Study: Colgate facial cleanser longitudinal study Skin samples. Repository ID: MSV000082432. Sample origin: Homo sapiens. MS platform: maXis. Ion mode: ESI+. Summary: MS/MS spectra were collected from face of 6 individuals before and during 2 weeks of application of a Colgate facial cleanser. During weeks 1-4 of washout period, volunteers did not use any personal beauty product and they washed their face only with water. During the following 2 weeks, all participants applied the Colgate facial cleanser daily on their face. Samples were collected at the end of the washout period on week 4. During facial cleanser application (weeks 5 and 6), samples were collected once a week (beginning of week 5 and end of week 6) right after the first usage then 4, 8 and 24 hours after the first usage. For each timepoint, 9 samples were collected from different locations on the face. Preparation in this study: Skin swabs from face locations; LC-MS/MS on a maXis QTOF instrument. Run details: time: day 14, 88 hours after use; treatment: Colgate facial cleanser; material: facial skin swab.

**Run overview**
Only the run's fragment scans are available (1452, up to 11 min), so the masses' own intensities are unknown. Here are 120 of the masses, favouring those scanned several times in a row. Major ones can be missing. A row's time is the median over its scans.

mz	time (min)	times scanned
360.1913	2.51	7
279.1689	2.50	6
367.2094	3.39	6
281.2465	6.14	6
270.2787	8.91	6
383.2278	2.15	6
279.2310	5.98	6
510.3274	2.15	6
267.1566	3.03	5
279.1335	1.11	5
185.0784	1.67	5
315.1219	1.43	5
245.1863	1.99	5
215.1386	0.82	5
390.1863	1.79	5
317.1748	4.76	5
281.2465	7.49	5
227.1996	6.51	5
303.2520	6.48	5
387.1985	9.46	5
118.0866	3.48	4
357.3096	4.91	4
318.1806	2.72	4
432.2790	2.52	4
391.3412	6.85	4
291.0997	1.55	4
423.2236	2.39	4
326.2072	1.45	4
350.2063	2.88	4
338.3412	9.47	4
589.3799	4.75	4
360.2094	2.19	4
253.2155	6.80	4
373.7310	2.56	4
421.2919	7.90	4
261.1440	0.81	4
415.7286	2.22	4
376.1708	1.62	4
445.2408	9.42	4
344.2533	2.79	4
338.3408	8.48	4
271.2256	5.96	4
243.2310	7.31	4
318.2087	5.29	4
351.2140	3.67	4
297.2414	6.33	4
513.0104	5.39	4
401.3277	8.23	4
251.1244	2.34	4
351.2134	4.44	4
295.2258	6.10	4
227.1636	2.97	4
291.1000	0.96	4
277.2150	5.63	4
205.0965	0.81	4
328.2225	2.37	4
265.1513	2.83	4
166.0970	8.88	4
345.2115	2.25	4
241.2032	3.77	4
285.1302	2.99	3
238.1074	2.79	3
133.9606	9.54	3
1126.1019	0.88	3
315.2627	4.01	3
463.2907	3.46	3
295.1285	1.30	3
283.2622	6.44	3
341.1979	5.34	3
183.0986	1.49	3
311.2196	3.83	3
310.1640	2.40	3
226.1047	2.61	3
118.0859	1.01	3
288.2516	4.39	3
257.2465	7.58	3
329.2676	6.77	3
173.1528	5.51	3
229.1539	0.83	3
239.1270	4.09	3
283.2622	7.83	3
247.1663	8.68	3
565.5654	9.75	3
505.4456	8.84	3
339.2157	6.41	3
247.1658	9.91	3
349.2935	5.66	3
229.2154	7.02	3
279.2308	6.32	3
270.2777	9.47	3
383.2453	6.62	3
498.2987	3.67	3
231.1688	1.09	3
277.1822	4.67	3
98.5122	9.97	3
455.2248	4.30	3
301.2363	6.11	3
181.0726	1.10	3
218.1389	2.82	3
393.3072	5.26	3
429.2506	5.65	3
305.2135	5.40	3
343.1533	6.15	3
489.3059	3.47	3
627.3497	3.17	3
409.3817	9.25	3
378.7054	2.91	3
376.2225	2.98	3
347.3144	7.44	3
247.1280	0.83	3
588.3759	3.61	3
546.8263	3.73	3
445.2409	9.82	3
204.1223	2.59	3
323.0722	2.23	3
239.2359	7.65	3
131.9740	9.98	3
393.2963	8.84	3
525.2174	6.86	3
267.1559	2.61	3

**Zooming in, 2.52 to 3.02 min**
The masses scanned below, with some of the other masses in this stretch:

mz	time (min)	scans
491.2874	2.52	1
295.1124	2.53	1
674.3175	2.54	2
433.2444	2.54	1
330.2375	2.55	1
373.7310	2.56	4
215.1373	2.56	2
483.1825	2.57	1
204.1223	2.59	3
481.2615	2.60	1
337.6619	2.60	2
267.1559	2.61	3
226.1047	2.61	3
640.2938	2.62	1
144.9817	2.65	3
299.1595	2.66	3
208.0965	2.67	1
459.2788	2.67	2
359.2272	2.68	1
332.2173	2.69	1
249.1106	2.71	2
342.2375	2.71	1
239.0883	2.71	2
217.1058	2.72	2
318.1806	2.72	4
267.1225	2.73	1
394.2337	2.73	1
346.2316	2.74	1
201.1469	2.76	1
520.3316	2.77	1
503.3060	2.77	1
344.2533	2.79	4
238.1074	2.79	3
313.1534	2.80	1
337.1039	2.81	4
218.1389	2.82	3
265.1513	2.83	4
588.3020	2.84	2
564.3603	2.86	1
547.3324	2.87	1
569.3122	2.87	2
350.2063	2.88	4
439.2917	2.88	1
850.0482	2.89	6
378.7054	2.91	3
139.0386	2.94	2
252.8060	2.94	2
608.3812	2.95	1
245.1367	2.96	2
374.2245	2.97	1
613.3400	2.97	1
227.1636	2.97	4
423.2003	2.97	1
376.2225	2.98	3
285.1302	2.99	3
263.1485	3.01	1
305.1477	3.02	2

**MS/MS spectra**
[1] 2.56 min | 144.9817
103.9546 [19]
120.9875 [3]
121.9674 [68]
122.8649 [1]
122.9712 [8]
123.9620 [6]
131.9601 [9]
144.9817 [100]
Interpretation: Best ion formula, uncertain: C5H2N2NaS+. A better scan would help confirm this.

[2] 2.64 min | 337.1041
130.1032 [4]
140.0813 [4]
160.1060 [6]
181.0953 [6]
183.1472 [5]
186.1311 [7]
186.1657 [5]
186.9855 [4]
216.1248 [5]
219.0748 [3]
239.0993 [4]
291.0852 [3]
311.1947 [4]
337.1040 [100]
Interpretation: Best ion formula, uncertain: C18H18NaO5+. This ion alone may not settle the call.

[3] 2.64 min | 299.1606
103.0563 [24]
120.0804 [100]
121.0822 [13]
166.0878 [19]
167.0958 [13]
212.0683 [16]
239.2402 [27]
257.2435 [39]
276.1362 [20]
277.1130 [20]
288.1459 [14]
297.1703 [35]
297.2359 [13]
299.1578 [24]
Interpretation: By mass alone: 120.0804 C8H10N+.

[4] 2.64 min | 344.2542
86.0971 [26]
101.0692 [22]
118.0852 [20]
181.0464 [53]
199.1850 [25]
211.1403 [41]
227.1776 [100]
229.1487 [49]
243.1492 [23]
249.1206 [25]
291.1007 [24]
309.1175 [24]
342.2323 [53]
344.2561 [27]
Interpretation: By mass alone: 118.0852 C5H12NO2+, 86.0971 C5H12N+.

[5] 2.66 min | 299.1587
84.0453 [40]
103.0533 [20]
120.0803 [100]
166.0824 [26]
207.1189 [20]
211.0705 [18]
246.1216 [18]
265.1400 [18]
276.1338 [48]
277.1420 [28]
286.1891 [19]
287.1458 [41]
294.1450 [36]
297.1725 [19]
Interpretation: By mass alone: 120.0803 C8H10N+, 84.0453 C4H6NO+.

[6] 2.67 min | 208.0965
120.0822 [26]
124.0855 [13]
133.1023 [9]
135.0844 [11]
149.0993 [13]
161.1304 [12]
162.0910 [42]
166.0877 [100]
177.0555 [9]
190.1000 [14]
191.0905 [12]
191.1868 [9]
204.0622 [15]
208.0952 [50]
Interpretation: Best ion formula, uncertain: C11H14NO3+. This spectrum alone may not be enough to confirm it.

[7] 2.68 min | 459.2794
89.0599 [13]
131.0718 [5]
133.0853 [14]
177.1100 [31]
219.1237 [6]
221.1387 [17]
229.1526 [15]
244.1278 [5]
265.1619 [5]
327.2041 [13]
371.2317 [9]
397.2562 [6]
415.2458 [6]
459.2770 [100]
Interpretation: Composition C20H43O11+; not identified further.

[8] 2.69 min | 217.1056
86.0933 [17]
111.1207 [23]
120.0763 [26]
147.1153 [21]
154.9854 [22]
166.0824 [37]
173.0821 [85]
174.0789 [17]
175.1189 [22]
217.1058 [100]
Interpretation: Composition C10H17O5+; not identified further. A better scan would help confirm this.

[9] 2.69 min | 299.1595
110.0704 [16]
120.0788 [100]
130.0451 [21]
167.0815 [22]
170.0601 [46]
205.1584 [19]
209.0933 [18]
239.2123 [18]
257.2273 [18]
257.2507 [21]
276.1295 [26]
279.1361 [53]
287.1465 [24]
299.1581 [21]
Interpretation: No confident match or formula.

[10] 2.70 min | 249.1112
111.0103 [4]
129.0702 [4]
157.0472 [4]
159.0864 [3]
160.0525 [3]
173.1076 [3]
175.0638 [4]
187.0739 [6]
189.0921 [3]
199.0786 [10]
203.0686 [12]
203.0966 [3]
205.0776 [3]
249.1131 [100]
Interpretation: Best ion formula, uncertain: C14H17O4+.

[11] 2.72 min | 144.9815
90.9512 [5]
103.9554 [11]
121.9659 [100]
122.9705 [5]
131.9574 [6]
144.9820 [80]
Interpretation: Reads as iron adduct ion (FeC3H7NO2+).

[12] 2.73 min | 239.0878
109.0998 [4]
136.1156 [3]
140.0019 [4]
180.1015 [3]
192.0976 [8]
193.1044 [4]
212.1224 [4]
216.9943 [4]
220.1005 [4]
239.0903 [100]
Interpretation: Composition C10H16NaO5+; not identified further. This ion alone may not settle the call.

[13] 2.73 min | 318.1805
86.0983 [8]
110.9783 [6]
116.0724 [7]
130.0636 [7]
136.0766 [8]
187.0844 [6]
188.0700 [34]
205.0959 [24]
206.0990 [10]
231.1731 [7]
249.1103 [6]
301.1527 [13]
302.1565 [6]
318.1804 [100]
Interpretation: [M+H]+ of C17H23N3O3; a weak lead is Leu-Trp, CC(C)CC(N)C(=O)NC(Cc1c[nH]c2ccccc12)C(=O)O or something close to it.

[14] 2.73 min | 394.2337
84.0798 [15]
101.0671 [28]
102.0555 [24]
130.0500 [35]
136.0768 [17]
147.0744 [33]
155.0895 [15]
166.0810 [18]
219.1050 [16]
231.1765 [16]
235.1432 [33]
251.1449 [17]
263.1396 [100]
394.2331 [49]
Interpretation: Best ion formula, uncertain: C20H32N3O5+.
Fragment ions:
  m/z 394.2331 C20H32N3O5+ precursor
  m/z 263.1396 C14H19N2O3+
  m/z 235.1432 C13H19N2O2+
  m/z 166.0810 C4H12N3O4+
  m/z 136.0768 C8H10NO+
  m/z 130.0500 C5H8NO3+
  m/z 102.0555 C4H8NO2+
  m/z 84.0798 C5H10N+
Structure candidates for C20H31N3O5 [M+H]+, most likely first:
  0.14 Tyr-Val-Leu, CC(C)CC(NC(=O)C(NC(=O)C(N)Cc1ccc(O)cc1)C(C)C)C(=O)O
  0.07 CCCCC(NC(=O)C(NC(=O)C(N)Cc1ccc(O)cc1)C(C)C)C(=O)O
  0.06 Val-Tyr-Ile, CCC(C)C(NC(=O)C(Cc1ccc(O)cc1)NC(=O)C(N)C(C)C)C(=O)O
  0.05 Tyr-Val-Ile, CCC(C)C(NC(=O)C(NC(=O)C(N)Cc1ccc(O)cc1)C(C)C)C(=O)O
  0.68 something else

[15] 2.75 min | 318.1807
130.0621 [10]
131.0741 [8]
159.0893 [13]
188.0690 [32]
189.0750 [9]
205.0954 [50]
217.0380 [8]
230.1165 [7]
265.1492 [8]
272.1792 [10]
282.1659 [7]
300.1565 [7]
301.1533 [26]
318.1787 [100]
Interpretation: Ion C17H24N3O3+, likely [M+H]+ of C17H23N3O3; structure open. Likely class: Carboxylic acids and derivatives.
Fragment ions:
  m/z 318.1787 C17H24N3O3+ precursor
  m/z 301.1533 C17H21N2O3+ loss of NH3
  m/z 230.1165 C14H16NO2+ loss of C3H8N2O
  m/z 205.0954 C11H13N2O2+
  m/z 188.0690 C11H10NO2+
Structure candidates for C17H23N3O3 [M+H]+, most likely first:
  0.12 H-ile-trp-oh, CCC(C)C(N)C(=O)NC(Cc1c[nH]c2ccccc12)C(=O)O
  0.05 2-(6-aminohexanoylamino)-3-(1H-indol-3-yl)propanoic acid, NCCCCCC(=O)NC(Cc1c[nH]c2ccccc12)C(=O)O (in silico)
  0.83 something else

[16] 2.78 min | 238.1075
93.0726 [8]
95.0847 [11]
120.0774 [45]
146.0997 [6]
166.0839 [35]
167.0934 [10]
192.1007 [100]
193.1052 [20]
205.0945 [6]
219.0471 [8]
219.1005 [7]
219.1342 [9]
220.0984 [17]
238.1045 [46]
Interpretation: Ion C12H16NO4+, likely [M+H]+ of C12H15NO4; structure open. Likely class: Carboxylic acids and derivatives. A better scan would help confirm this.
Fragment ions:
  m/z 238.1045 C12H16NO4+ precursor
  m/z 192.1007 C11H14NO2+ loss of CH2O2
  m/z 95.0847 C7H11+
Structure candidates for C12H15NO4 [M+H]+, most likely first:
  0.29 N-lactoyl-phenylalanine, CC(O)C(=O)NC(Cc1ccccc1)C(=O)O
  0.05 3-hydroxypropionyl phenylalanine, O=C(CCO)NC(Cc1ccccc1)C(=O)O
  0.66 something else

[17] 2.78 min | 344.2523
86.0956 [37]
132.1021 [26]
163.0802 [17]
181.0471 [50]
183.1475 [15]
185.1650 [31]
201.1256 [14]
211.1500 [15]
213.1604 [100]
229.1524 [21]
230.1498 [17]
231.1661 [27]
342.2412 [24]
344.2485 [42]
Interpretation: Best ion formula, uncertain: C17H34N3O4+. This spectrum alone may not be enough to confirm it.
Fragment ions:
  m/z 230.1498 C10H20N3O3+
  m/z 229.1524 C11H21N2O3+
  m/z 213.1604 C11H21N2O2+
  m/z 201.1256 C14H17O+
  m/z 185.1650 C10H21N2O+
  m/z 183.1475 C10H19N2O+
  m/z 132.1021 C6H14NO2+
  m/z 86.0956 C5H12N+

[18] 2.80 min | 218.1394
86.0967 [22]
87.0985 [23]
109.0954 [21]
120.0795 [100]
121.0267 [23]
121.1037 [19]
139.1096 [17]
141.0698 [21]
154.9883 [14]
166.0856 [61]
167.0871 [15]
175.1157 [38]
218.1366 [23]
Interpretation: Composition C10H20NO4+; not identified further. A better scan would help confirm this.

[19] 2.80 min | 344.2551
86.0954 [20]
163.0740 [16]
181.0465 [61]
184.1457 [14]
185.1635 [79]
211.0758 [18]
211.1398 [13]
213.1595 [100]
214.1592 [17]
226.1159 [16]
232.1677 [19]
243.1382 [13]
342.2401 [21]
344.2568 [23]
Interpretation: By mass alone: 86.0954 C5H12N+.

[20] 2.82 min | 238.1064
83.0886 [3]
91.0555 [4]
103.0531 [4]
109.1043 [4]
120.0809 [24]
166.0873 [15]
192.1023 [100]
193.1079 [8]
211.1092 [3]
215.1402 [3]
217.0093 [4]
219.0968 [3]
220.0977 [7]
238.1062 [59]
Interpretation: [M+H]+ of C12H15NO4; best candidate, uncertain: N-lactoyl-phenylalanine, CC(O)C(=O)NC(Cc1ccccc1)C(=O)O. Likely class: Carboxylic acids and derivatives.
Fragment ions:
  m/z 238.1062 C12H16NO4+ precursor
  m/z 220.0977 C12H14NO3+ loss of H2O
  m/z 192.1023 C11H14NO2+ loss of CH2O2
  m/z 166.0873 C9H12NO2+ loss of C3H4O2
  m/z 120.0809 C8H10N+
Structure candidates for C12H15NO4 [M+H]+, most likely first:
  0.59 N-lactoyl-phenylalanine, CC(O)C(=O)NC(Cc1ccccc1)C(=O)O
  0.07 3-hydroxypropionyl phenylalanine, O=C(CCO)NC(Cc1ccccc1)C(=O)O
  0.34 something else

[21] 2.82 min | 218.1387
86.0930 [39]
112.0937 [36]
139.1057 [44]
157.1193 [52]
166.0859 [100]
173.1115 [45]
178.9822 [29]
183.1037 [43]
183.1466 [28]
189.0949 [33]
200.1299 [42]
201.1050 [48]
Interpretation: Composition C10H20NO4+; not identified further.

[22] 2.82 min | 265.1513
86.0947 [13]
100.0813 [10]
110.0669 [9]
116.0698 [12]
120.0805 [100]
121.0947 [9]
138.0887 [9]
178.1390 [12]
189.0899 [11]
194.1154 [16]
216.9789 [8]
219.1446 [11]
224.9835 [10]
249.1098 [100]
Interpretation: Mass differences fit CH2O2 to 219.1446. By mass alone: 116.0698 C5H10NO2+.

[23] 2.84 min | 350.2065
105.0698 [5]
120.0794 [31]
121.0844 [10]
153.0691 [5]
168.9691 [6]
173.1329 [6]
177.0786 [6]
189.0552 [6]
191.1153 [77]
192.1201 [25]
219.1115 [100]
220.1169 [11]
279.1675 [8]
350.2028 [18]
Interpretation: Ion C18H28N3O4+, likely [M+H]+ of C18H27N3O4; structure open.
Fragment ions:
  m/z 350.2028 C18H28N3O4+ precursor
  m/z 219.1115 C12H15N2O2+
  m/z 189.0552 C11H9O3+
  m/z 173.1329 C13H17+
  m/z 153.0691 C12H9+
  m/z 120.0794 C8H10N+
  m/z 105.0698 C8H9+
Structure candidates for C18H27N3O4 [M+H]+, most likely first:
  0.10 Ala-Phe-Leu, CC(C)CC(NC(=O)C(Cc1ccccc1)NC(=O)C(C)N)C(=O)O
  0.06 Ala-Phe-Ile, CCC(C)C(NC(=O)C(Cc1ccccc1)NC(=O)C(C)N)C(=O)O
  0.84 something else

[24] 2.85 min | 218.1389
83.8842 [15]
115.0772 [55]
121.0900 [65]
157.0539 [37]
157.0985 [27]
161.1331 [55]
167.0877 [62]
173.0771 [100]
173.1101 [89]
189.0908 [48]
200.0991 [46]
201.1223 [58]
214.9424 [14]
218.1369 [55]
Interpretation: Composition C10H20NO4+; not identified further. A better scan would help confirm this. Much of the strong signal is not assigned to this ion.

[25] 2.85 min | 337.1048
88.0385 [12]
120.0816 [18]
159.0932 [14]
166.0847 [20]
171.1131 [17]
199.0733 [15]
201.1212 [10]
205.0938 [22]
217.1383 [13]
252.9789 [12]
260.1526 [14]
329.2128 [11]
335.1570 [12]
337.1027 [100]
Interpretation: By mass alone: 120.0816 C8H10N+, 88.0385 C3H6NO2+.

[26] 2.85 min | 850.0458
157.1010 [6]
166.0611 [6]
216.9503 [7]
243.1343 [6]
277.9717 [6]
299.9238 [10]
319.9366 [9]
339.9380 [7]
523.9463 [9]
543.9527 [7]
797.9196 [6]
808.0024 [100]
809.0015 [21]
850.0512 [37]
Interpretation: Mass differences fit C3H6 to 808.0024. By mass alone: 157.1010 C12H13+.

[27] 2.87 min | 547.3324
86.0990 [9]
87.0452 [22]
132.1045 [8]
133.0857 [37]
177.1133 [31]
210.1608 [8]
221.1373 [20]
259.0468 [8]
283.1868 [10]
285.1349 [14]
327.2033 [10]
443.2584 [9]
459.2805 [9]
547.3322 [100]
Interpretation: [M+H]+ of C24H50O13; best candidate, uncertain: dodecaethylene glycol, OCCOCCOCCOCCOCCOCCOCCOCCOCCOCCOCCOCCO. Likely class: Organooxygen compounds.
Fragment ions:
  m/z 547.3322 C24H51O13+ precursor
  m/z 459.2805 C20H43O11+ loss of C4H8O2
  m/z 327.2033 C14H31O8+
  m/z 285.1349 C14H21O6+
  m/z 221.1373 C10H21O5+
  m/z 177.1133 C8H17O4+
  m/z 133.0857 C6H13O3+
  m/z 87.0452 C4H7O2+
Structure candidates for C24H50O13 [M+H]+, most likely first:
  0.52 dodecaethylene glycol, OCCOCCOCCOCCOCCOCCOCCOCCOCCOCCOCCOCCO
  0.13 OCCOCCOCCOCCOCCOCCCCOCCOCCOCCOCCOCCOO
  0.05 COC(COCCOCCOCCOCCOCCOCCOCCOCCOCCOCCO)OC
  0.30 something else

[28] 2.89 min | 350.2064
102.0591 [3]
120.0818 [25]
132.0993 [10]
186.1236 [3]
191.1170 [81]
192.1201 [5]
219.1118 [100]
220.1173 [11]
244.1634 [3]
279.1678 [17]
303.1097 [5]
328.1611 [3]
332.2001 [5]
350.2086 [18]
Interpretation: Ion C18H28N3O4+, likely [M+H]+ of C18H27N3O4; structure open.
Fragment ions:
  m/z 350.2086 C18H28N3O4+ precursor
  m/z 279.1678 C15H23N2O3+ loss of C3H5NO
  m/z 219.1118 C12H15N2O2+
  m/z 191.1170 C11H15N2O+
  m/z 120.0818 C8H10N+
Structure candidates for C18H27N3O4 [M+H]+, most likely first:
  0.10 Ala-Phe-Leu, CC(C)CC(NC(=O)C(Cc1ccccc1)NC(=O)C(C)N)C(=O)O
  0.06 Ala-Phe-Ile, CCC(C)C(NC(=O)C(Cc1ccccc1)NC(=O)C(C)N)C(=O)O
  0.84 something else

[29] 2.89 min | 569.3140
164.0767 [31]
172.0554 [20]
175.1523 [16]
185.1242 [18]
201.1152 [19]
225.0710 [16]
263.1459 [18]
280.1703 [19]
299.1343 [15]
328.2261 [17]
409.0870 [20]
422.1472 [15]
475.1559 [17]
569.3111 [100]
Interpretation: Comes out with scan 27, and together they fit one molecule, C24H50O13, as [M+H]+ there and [M+Na]+ here. That would make the ion C24H50NaO13+.

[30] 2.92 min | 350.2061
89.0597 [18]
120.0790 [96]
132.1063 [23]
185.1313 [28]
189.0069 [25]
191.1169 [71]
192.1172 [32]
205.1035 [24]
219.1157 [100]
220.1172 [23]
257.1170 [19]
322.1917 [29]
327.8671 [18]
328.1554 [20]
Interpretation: Likely Phe-Ala-Leu, CC(C)CC(NC(=O)C(C)NC(=O)C(N)Cc1ccccc1)C(=O)O or a close isomer (C18H27N3O4, [M+H]+).
Fragment ions:
  m/z 257.1170 C16H17O3+
  m/z 219.1157 C17H15+
  m/z 191.1169 C11H15N2O+
  m/z 185.1313 C14H17+
Structure candidates for C18H27N3O4 [M+H]+, most likely first:
  0.31 Phe-Ala-Leu, CC(C)CC(NC(=O)C(C)NC(=O)C(N)Cc1ccccc1)C(=O)O
  0.08 Ala-Phe-Leu, CC(C)CC(NC(=O)C(Cc1ccccc1)NC(=O)C(C)N)C(=O)O
  0.06 Phe-Ala-Ile, CCC(C)C(NC(=O)C(C)NC(=O)C(N)Cc1ccccc1)C(=O)O
  0.04 Ala-Phe-Ile, CCC(C)C(NC(=O)C(Cc1ccccc1)NC(=O)C(C)N)C(=O)O
  0.51 something else

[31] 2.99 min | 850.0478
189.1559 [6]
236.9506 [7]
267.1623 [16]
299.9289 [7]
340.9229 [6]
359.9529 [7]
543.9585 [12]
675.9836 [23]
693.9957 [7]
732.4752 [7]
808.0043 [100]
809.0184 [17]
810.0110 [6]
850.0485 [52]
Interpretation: Mass differences fit C3H6 to 808.0043.

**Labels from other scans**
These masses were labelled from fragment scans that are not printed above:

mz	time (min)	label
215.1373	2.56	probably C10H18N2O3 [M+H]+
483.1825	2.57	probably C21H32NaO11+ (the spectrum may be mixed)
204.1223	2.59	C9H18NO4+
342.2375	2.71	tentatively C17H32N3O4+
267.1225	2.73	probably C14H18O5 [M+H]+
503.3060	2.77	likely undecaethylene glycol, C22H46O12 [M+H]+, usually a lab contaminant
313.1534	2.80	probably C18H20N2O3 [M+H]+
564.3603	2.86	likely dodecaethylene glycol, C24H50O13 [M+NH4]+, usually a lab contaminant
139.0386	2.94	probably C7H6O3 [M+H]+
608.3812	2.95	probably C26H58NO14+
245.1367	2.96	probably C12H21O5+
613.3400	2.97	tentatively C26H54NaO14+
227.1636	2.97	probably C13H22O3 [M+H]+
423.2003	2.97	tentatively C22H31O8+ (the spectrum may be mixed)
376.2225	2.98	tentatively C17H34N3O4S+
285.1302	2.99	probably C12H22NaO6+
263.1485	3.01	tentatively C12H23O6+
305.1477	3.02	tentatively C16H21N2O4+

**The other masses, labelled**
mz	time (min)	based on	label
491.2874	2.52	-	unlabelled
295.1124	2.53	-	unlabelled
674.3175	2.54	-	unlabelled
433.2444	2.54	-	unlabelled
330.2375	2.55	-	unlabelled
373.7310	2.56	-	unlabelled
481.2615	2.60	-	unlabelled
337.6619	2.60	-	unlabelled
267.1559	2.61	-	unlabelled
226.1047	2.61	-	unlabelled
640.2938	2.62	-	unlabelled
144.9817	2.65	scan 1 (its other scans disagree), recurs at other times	tentatively C5H2N2NaS+ (perhaps background, or a peak's tail)
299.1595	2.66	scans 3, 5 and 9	unlabelled
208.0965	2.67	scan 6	tentatively C11H14NO3+
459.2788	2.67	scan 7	probably C20H43O11+
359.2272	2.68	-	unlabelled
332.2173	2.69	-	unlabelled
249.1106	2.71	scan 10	tentatively C14H17O4+
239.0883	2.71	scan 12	probably C10H16NaO5+
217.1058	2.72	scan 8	probably C10H17O5+
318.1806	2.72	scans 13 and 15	tentatively Leu-Trp or an isomer, C17H23N3O3 [M+H]+
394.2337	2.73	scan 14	tentatively C20H32N3O5+
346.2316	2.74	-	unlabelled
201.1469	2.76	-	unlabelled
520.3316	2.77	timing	probably [M+NH4]+ of the molecule that gives 503.3060 (likely undecaethylene glycol), usually a lab contaminant
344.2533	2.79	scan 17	tentatively C17H34N3O4+
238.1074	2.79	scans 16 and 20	tentatively N-lactoyl-phenylalanine, C12H15NO4 [M+H]+
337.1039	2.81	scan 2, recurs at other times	tentatively C18H18NaO5+ (perhaps background, or a peak's tail)
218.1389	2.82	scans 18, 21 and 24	probably C10H20NO4+
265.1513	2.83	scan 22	unlabelled
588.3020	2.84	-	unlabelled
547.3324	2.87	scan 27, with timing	probably [M+H]+ of the molecule that gives 564.3603 (likely dodecaethylene glycol), usually a lab contaminant
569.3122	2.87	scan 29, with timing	probably [M+Na]+ of the molecule that gives 564.3603 (likely dodecaethylene glycol), usually a lab contaminant
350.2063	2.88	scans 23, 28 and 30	likely Phe-Ala-Leu or an isomer, C18H27N3O4 [M+H]+
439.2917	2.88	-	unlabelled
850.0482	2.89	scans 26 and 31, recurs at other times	unlabelled (perhaps background, or a peak's tail)
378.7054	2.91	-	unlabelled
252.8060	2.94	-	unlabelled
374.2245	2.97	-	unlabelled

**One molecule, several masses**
- At 2.77 min, 2 masses probably come from one molecule, likely undecaethylene glycol (C22H46O12), usually a lab contaminant: 503.3060 [M+H]+ and 520.3316 [M+NH4]+.
- At 2.86 min, 3 masses probably come from one molecule, likely dodecaethylene glycol (C24H50O13), usually a lab contaminant: 564.3603 [M+NH4]+, 547.3324 [M+H]+ and 569.3122 [M+Na]+.